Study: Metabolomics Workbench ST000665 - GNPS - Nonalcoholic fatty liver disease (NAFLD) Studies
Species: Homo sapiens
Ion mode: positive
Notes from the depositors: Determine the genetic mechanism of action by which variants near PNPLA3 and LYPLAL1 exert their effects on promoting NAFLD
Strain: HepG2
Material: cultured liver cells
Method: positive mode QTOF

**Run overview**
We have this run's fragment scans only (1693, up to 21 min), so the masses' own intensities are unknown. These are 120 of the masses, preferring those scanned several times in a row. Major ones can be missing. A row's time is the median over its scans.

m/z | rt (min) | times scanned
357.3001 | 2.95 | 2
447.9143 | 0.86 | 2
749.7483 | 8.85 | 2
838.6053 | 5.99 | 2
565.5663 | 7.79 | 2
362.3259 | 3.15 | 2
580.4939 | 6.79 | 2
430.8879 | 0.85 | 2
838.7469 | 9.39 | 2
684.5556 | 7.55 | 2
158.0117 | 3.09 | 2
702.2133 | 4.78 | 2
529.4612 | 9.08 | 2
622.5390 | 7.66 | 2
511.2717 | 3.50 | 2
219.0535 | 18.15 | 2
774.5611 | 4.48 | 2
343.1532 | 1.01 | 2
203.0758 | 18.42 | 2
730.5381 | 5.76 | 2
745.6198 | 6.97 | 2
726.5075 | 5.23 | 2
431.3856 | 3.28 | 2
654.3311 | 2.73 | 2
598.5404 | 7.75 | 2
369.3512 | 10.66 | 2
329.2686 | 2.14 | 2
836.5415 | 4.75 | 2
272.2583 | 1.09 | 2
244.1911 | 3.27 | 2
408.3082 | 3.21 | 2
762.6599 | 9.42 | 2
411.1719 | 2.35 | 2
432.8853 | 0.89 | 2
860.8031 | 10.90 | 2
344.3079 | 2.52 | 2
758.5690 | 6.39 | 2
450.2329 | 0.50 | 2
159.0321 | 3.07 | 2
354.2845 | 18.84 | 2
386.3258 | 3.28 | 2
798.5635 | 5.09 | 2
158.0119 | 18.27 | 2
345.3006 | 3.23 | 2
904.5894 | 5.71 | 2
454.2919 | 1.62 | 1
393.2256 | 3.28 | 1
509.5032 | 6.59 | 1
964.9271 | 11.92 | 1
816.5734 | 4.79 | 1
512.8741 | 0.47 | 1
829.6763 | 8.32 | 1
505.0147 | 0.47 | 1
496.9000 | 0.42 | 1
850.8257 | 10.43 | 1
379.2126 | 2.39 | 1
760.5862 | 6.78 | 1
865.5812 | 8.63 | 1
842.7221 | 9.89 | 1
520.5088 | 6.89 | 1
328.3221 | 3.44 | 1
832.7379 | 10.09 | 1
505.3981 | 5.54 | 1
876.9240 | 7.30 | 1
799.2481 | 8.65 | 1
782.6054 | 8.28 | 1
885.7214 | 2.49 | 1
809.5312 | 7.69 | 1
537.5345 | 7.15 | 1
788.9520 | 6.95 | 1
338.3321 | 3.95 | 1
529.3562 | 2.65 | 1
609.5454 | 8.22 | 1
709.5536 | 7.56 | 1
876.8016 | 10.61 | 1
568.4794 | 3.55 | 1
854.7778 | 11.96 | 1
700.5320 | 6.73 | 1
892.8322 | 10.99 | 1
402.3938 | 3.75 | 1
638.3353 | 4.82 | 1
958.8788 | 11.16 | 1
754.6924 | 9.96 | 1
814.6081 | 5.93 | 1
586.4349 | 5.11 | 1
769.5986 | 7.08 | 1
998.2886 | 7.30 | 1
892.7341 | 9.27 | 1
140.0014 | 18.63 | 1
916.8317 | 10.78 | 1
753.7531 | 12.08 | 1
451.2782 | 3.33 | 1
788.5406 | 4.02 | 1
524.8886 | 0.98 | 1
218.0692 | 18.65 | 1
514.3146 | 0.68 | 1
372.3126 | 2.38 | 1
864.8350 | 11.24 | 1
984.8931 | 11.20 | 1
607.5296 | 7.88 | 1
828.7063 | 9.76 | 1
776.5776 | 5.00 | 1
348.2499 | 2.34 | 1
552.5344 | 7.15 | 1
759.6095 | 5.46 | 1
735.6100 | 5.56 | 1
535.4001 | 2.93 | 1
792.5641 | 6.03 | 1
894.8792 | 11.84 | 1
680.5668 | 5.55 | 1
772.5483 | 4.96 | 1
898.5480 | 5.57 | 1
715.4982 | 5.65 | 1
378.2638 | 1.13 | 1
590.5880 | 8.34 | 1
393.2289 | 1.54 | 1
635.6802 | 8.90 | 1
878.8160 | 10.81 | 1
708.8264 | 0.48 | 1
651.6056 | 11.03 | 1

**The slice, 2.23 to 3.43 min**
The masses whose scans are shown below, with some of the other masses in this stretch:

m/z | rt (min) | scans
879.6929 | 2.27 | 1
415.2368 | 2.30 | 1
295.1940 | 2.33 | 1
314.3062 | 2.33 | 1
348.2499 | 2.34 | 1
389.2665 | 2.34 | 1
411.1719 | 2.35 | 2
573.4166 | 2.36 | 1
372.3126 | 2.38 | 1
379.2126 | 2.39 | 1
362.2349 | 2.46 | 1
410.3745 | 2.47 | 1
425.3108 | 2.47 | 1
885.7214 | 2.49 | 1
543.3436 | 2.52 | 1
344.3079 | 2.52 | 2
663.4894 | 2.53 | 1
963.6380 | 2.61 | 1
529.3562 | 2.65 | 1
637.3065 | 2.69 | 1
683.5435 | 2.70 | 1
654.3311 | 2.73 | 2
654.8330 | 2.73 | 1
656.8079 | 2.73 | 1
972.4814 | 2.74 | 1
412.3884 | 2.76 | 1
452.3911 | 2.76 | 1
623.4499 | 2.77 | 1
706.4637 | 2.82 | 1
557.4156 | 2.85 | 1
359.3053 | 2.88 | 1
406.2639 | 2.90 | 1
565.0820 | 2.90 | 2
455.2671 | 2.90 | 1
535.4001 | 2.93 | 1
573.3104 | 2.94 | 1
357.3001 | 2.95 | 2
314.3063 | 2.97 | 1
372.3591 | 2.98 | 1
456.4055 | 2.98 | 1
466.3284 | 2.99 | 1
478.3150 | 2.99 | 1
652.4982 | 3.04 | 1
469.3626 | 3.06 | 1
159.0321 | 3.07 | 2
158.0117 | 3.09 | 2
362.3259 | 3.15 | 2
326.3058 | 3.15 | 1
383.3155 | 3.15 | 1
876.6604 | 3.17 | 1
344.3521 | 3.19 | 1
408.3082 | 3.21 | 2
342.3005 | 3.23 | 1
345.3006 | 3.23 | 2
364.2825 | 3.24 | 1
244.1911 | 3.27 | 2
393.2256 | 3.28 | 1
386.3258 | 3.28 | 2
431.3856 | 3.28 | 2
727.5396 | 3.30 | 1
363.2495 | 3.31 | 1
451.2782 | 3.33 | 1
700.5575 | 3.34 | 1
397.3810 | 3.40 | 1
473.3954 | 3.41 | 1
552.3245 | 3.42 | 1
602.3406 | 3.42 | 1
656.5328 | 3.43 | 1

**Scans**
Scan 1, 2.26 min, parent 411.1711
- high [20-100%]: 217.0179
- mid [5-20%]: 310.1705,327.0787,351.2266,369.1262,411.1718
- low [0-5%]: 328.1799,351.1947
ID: Tentative composition C24H28O4P+. Much of the strong signal is not assigned to this ion.

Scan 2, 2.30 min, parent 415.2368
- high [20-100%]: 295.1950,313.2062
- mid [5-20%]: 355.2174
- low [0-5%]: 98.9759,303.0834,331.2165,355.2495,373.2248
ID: Precursor loses C2H4O2 to 355.2174. Formula candidates: C19H35N4O4S+ 0.09. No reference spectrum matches.

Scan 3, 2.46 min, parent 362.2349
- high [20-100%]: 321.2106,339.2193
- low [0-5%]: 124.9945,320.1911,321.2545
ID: Formula candidates: C18H36NO4S+ 0.41. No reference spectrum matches.

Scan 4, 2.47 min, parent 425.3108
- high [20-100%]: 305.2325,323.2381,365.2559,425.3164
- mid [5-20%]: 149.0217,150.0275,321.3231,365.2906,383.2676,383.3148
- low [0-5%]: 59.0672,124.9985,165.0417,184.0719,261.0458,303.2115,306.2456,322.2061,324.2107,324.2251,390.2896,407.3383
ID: Formula candidates: C22H41N4O4+ 0.10. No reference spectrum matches.

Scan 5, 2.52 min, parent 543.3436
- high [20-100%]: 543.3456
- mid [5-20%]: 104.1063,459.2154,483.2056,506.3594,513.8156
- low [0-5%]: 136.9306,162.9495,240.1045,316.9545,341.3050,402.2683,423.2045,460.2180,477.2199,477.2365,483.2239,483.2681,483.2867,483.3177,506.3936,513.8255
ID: Low-mass fragments fit 104.1063 C5H14NO+. Possible markers: 104.1063 (choline). No confident formula. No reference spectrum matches.

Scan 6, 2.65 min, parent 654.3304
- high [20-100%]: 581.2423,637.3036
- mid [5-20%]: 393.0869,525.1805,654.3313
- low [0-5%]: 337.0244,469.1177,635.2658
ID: [M+NH4]+ of C33H50O8P2; best candidate, uncertain: CC(C)(C)c1ccc(OP2(=O)OCC3(CO2)COP(=O)(Oc2ccc(C(C)(C)C)cc2C(C)(C)C)OC3)c(C(C)(C)C)c1. Confidence 0.63.
Peak assignments:
- 654.3313 = C33H54NO8P2+ precursor
- 637.3036 = C33H51O8P2+ loss of NH3
- 581.2423 = C29H43O8P2+ loss of C4H11N
- 525.1805 = C25H35O8P2+ loss of C8H19N
- 393.0869 = C15H23O8P2+
- 337.0244 = C11H15O8P2+
Possible structures for C33H50O8P2 [M+NH4]+ (probability):
- CC(C)(C)c1ccc(OP2(=O)OCC3(CO2)COP(=O)(Oc2ccc(C(C)(C)C)cc2C(C)(C)C)OC3)c(C(C)(C)C)c1, p=63%
- something else, p=37%

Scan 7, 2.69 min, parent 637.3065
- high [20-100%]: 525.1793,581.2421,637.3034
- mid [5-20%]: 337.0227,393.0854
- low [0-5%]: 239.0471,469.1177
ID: Elutes with scan 6, and the two masses fit one molecule, C33H50O8P2, as [M+NH4]+ there and [M+H]+ here. That would make the ion C33H51O8P2+.
Peak assignments:
- 637.3034 = C33H51O8P2+ precursor
- 581.2421 = C29H43O8P2+ loss of C4H8
- 525.1793 = C25H35O8P2+ loss of C8H16
- 469.1177 = C21H27O8P2+ loss of C12H24
- 393.0854 = C15H23O8P2+

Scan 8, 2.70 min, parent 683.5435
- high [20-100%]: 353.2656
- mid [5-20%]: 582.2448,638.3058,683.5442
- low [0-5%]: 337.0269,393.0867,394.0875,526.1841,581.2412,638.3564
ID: Tentative composition C38H76NaO8+. Confidence 0.81.
Peak assignments:
- 683.5442 = C38H76NaO8+ precursor
- 353.2656 = C19H38NaO4+

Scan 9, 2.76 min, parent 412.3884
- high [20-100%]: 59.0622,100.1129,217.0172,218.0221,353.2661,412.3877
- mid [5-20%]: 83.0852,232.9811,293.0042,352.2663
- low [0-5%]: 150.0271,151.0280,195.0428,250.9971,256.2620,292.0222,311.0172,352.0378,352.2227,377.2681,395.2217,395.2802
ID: Low-mass fragments fit 100.1129 C6H14N+, 83.0852 C6H11+. No confident formula. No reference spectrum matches.

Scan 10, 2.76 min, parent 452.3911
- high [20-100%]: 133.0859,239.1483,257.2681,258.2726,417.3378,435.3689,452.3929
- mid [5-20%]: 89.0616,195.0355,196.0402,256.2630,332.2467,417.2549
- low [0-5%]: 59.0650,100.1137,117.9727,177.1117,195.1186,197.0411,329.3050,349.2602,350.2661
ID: Tentative composition C24H54NO6+. A better scan would help confirm this.

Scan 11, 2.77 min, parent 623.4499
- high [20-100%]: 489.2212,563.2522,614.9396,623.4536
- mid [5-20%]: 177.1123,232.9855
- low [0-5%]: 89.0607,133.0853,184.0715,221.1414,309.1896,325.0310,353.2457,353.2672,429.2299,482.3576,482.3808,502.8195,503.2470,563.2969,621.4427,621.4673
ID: Tentative composition C36H63O8+.

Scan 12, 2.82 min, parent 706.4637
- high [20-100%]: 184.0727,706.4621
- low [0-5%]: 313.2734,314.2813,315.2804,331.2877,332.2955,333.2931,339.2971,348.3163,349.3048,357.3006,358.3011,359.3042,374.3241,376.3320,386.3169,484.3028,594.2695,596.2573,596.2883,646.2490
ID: Likely formula C36H68NO10P ([M+H]+, ion C36H69NO10P+). Confidence 0.76. Class: Glycerophospholipids.
Peak assignments:
- 706.4621 = C36H69NO10P+ precursor
- 484.3028 = C22H47NO8P+
- 357.3006 = C21H41O4+
- 332.2955 = C22H38NO+
- 331.2877 = C22H37NO+•
- 313.2734 = C19H37O3+
- 184.0727 = C5H15NO4P+

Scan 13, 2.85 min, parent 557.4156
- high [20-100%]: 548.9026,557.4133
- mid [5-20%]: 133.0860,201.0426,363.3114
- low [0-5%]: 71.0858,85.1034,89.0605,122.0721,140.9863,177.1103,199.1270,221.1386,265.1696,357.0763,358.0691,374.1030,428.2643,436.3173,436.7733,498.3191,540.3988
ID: Low-mass fragments fit 89.0605 C4H9O2+, 71.0858 C5H11+. Possible markers: 89.0605 (polyethylene glycol unit). No confident formula. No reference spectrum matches.

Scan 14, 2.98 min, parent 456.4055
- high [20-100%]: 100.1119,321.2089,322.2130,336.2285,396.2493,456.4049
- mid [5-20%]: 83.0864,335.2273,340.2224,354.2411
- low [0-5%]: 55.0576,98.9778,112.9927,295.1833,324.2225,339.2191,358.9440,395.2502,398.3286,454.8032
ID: Tentative composition C27H54NO4+. A better scan would help confirm this.

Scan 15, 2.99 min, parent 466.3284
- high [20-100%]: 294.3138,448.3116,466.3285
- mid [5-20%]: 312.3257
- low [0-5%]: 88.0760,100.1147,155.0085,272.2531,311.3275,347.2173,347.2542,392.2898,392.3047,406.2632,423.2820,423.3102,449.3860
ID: Tentative composition C23H49NO6P+. This spectrum alone may not be enough to confirm it.

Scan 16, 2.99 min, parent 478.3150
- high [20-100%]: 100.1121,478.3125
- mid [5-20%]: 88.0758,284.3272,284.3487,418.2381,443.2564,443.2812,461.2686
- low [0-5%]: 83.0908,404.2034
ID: Precursor loses H2O + NH3 to 443.2812. Low-mass fragments fit 100.1121 C6H14N+, 88.0758 C4H10NO+. Formula candidates: C27H44NO6+ 0.17. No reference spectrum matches.

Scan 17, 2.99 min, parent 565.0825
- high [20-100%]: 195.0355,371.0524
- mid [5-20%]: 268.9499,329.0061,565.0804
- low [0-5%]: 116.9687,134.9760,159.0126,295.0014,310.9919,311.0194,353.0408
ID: Formula candidates: C16H27N2O16P2+ 0.10. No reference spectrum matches.

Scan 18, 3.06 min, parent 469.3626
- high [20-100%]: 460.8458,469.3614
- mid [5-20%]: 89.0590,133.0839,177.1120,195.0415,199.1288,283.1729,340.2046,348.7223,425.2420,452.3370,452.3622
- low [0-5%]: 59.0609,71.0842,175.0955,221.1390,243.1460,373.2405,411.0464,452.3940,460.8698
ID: Precursor loses NH3 to 452.3370. Low-mass fragments fit 89.0590 C4H9O2+. Possible markers: 89.0590 (polyethylene glycol unit). No confident formula. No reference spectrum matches.

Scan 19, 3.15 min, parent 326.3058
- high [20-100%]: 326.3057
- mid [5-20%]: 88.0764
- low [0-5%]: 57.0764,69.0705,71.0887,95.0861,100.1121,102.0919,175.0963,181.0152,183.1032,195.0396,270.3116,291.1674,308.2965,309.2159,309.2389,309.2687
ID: Likely formula C20H39NO2 ([M+H]+, ion C20H40NO2+). Confidence 0.77.
Peak assignments:
- 326.3057 = C20H40NO2+ precursor
- 308.2965 = C20H38NO+ loss of H2O
- 102.0919 = C5H12NO+
- 100.1121 = C6H14N+
- 95.0861 = C7H11+
- 88.0764 = C4H10NO+
- 69.0705 = C5H9+

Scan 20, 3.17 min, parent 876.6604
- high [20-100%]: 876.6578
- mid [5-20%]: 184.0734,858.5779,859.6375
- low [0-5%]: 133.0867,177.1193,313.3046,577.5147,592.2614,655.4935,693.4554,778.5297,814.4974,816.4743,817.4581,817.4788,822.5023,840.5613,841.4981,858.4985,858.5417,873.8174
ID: Precursor loses NH3 to 859.6375. Low-mass fragments fit 133.0867 C6H13O3+. Possible markers: 133.0867 (polyethylene glycol unit). No confident formula. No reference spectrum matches.

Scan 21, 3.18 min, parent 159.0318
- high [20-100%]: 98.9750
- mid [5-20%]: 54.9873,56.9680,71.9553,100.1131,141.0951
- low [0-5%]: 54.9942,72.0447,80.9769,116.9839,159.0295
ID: Reads as inorganic or metal-containing ion. Confidence 0.80.

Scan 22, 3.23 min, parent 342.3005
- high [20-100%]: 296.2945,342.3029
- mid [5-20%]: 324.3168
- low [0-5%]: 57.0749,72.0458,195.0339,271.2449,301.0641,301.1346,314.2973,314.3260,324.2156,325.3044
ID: Tentatively CCCCCCCCCCCCCCCN1CC(O)CC1C(=O)O or a related isomer (C20H39NO3, [M+H]+). Confidence 0.51.
Peak assignments:
- 342.3029 = C20H40NO3+ precursor
- 296.2945 = C19H38NO+ loss of CH2O2

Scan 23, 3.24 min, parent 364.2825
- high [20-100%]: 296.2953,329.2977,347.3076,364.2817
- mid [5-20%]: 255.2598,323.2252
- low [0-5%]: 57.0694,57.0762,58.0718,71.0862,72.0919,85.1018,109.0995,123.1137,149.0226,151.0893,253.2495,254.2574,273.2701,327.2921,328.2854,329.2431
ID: Comes out with scan 22, and together they fit one molecule, C20H39NO3, as [M+H]+ there and [M+Na]+ here. So this ion is probably C20H39NNaO3+.

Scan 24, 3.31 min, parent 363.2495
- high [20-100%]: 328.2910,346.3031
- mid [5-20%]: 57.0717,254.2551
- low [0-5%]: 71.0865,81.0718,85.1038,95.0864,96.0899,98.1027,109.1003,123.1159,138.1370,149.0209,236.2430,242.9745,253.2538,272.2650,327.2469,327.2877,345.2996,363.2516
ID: Tentative composition C22H35O4+. Much of the strong signal is not assigned to this ion.

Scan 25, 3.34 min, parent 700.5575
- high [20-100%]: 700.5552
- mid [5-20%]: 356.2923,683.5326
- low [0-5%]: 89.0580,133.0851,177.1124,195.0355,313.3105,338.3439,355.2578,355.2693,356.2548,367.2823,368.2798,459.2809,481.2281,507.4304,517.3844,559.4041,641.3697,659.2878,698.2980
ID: Tentatively CCCCCCCCCCCCCCCCOCCOCCOCCOCCOCCOCCOCCOCCOCCOCCO or a related isomer (C36H74O11, [M+NH4]+). Confidence 0.65. Class: Organooxygen compounds.
Peak assignments:
- 700.5552 = C36H78NO11+ precursor
- 683.5326 = C36H75O11+ loss of NH3
- 459.2809 = C20H43O11+
- 338.3439 = C22H44NO+
- 313.3105 = C20H41O2+
- 177.1124 = C8H17O4+
- 133.0851 = C6H13O3+

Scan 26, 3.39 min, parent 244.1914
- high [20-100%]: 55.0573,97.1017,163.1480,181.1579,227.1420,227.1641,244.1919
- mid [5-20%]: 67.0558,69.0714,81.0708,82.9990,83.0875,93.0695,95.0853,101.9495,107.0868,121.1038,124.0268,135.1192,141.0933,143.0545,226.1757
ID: The ion is C13H26NO3+. A better scan would help confirm this. Confidence 0.96.
Peak assignments:
- 244.1919 = C13H26NO3+ precursor
- 227.1641 = C13H23O3+ loss of NH3
- 181.1579 = C12H21O+ loss of CH5NO2
- 163.1480 = C12H19+
- 107.0868 = C8H11+
- 97.1017 = C7H13+ loss of C6H13NO3
- 95.0853 = C7H11+ loss of C6H15NO3
- 93.0695 = C7H9+
- 81.0708 = C6H9+ loss of C7H17NO3

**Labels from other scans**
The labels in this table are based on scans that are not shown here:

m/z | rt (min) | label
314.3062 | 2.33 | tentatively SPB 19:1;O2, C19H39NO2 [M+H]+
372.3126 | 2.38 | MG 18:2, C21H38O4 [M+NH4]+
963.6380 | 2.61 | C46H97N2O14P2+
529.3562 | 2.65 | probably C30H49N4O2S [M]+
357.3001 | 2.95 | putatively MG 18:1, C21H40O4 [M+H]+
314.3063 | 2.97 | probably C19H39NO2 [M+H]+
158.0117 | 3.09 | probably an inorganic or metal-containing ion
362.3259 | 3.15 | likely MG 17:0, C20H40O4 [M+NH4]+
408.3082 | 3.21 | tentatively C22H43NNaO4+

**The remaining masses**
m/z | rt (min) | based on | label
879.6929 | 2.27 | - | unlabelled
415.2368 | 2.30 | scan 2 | unlabelled
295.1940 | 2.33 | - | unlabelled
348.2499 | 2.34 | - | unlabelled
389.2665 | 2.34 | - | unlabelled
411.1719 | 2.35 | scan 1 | tentatively C24H28O4P+ (the spectrum may be mixed)
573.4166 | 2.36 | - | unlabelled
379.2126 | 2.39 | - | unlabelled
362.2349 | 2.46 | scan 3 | unlabelled
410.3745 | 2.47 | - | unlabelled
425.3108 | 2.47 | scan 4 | unlabelled
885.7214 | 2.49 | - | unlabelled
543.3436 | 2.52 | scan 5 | unlabelled
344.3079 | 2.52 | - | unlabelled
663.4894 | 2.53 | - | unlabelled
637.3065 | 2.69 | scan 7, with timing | probably [M+H]+ of the molecule that gives 654.3311 (C33H50O8P2), usually a lab contaminant
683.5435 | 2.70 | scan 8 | tentatively C38H76NaO8+
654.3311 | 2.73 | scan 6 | tentatively CC(C)(C)c1ccc(OP2(=O)OCC3(CO2)COP(=O)(Oc2ccc(C(C)(C)C)cc2C(C)(C)C)OC3)c(C(C)(C)C)c1, C33H50O8P2 [M+NH4]+, usually a lab contaminant
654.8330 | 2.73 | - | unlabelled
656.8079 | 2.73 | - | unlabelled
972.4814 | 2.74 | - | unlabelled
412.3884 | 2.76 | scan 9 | unlabelled
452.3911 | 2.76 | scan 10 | tentatively C24H54NO6+
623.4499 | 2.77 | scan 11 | tentatively C36H63O8+
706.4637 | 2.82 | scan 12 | probably C36H68NO10P [M+H]+
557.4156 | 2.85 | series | likely an ethoxylated polymer, one of a series with steps of C2H4O
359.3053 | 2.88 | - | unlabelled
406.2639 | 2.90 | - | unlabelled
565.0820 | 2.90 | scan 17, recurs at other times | unlabelled (perhaps background, or a peak's tail)
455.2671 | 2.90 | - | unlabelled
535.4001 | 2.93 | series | likely an ethoxylated polymer, one of a series with steps of C2H4O
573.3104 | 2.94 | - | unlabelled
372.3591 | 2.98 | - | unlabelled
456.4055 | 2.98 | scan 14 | tentatively C27H54NO4+
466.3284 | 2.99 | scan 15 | tentatively C23H49NO6P+
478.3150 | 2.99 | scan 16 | unlabelled
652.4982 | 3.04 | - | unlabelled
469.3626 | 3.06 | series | likely an ethoxylated polymer, one of a series with steps of C2H4O
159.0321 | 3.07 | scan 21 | probably an inorganic or metal-containing ion
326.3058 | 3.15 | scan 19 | probably C20H39NO2 [M+H]+
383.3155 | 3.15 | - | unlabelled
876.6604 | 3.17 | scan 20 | unlabelled
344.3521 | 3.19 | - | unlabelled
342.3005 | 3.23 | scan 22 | tentatively CCCCCCCCCCCCCCCN1CC(O)CC1C(=O)O or an isomer, C20H39NO3 [M+H]+
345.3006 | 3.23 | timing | probably [M+H]+ of the molecule that gives 362.3259 (likely MG 17:0)
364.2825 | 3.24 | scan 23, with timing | probably [M+Na]+ of the molecule that gives 342.3005 (tentatively CCCCCCCCCCCCCCCN1CC(O)CC1C(=O)O or an isomer)
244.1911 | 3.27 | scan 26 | probably C13H26NO3+
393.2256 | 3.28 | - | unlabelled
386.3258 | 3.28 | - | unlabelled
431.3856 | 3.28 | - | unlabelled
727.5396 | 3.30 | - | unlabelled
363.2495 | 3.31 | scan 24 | tentatively C22H35O4+ (the spectrum may be mixed)
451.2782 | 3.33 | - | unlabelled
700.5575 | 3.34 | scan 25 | tentatively CCCCCCCCCCCCCCCCOCCOCCOCCOCCOCCOCCOCCOCCOCCOCCO or an isomer, C36H74O11 [M+NH4]+, usually a lab contaminant
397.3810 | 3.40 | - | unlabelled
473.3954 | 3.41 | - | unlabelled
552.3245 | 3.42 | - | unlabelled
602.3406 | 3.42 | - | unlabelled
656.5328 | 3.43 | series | likely an ethoxylated polymer, one of a series with steps of C2H4O

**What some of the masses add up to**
- At 2.73 min, 2 masses probably come from one molecule, tentatively CC(C)(C)c1ccc(OP2(=O)OCC3(CO2)COP(=O)(Oc2ccc(C(C)(C)C)cc2C(C)(C)C)OC3)c(C(C)(C)C)c1 (C33H50O8P2), usually a lab contaminant: 654.3311 [M+NH4]+ and 637.3065 [M+H]+.
- At 3.15 min, 2 masses probably come from one molecule, likely MG 17:0 (C20H40O4): 362.3259 [M+NH4]+ and 345.3006 [M+H]+.
- At 3.23 min, 2 masses probably come from one molecule, tentatively CCCCCCCCCCCCCCCN1CC(O)CC1C(=O)O or an isomer (C20H39NO3): 342.3005 [M+H]+ and 364.2825 [M+Na]+.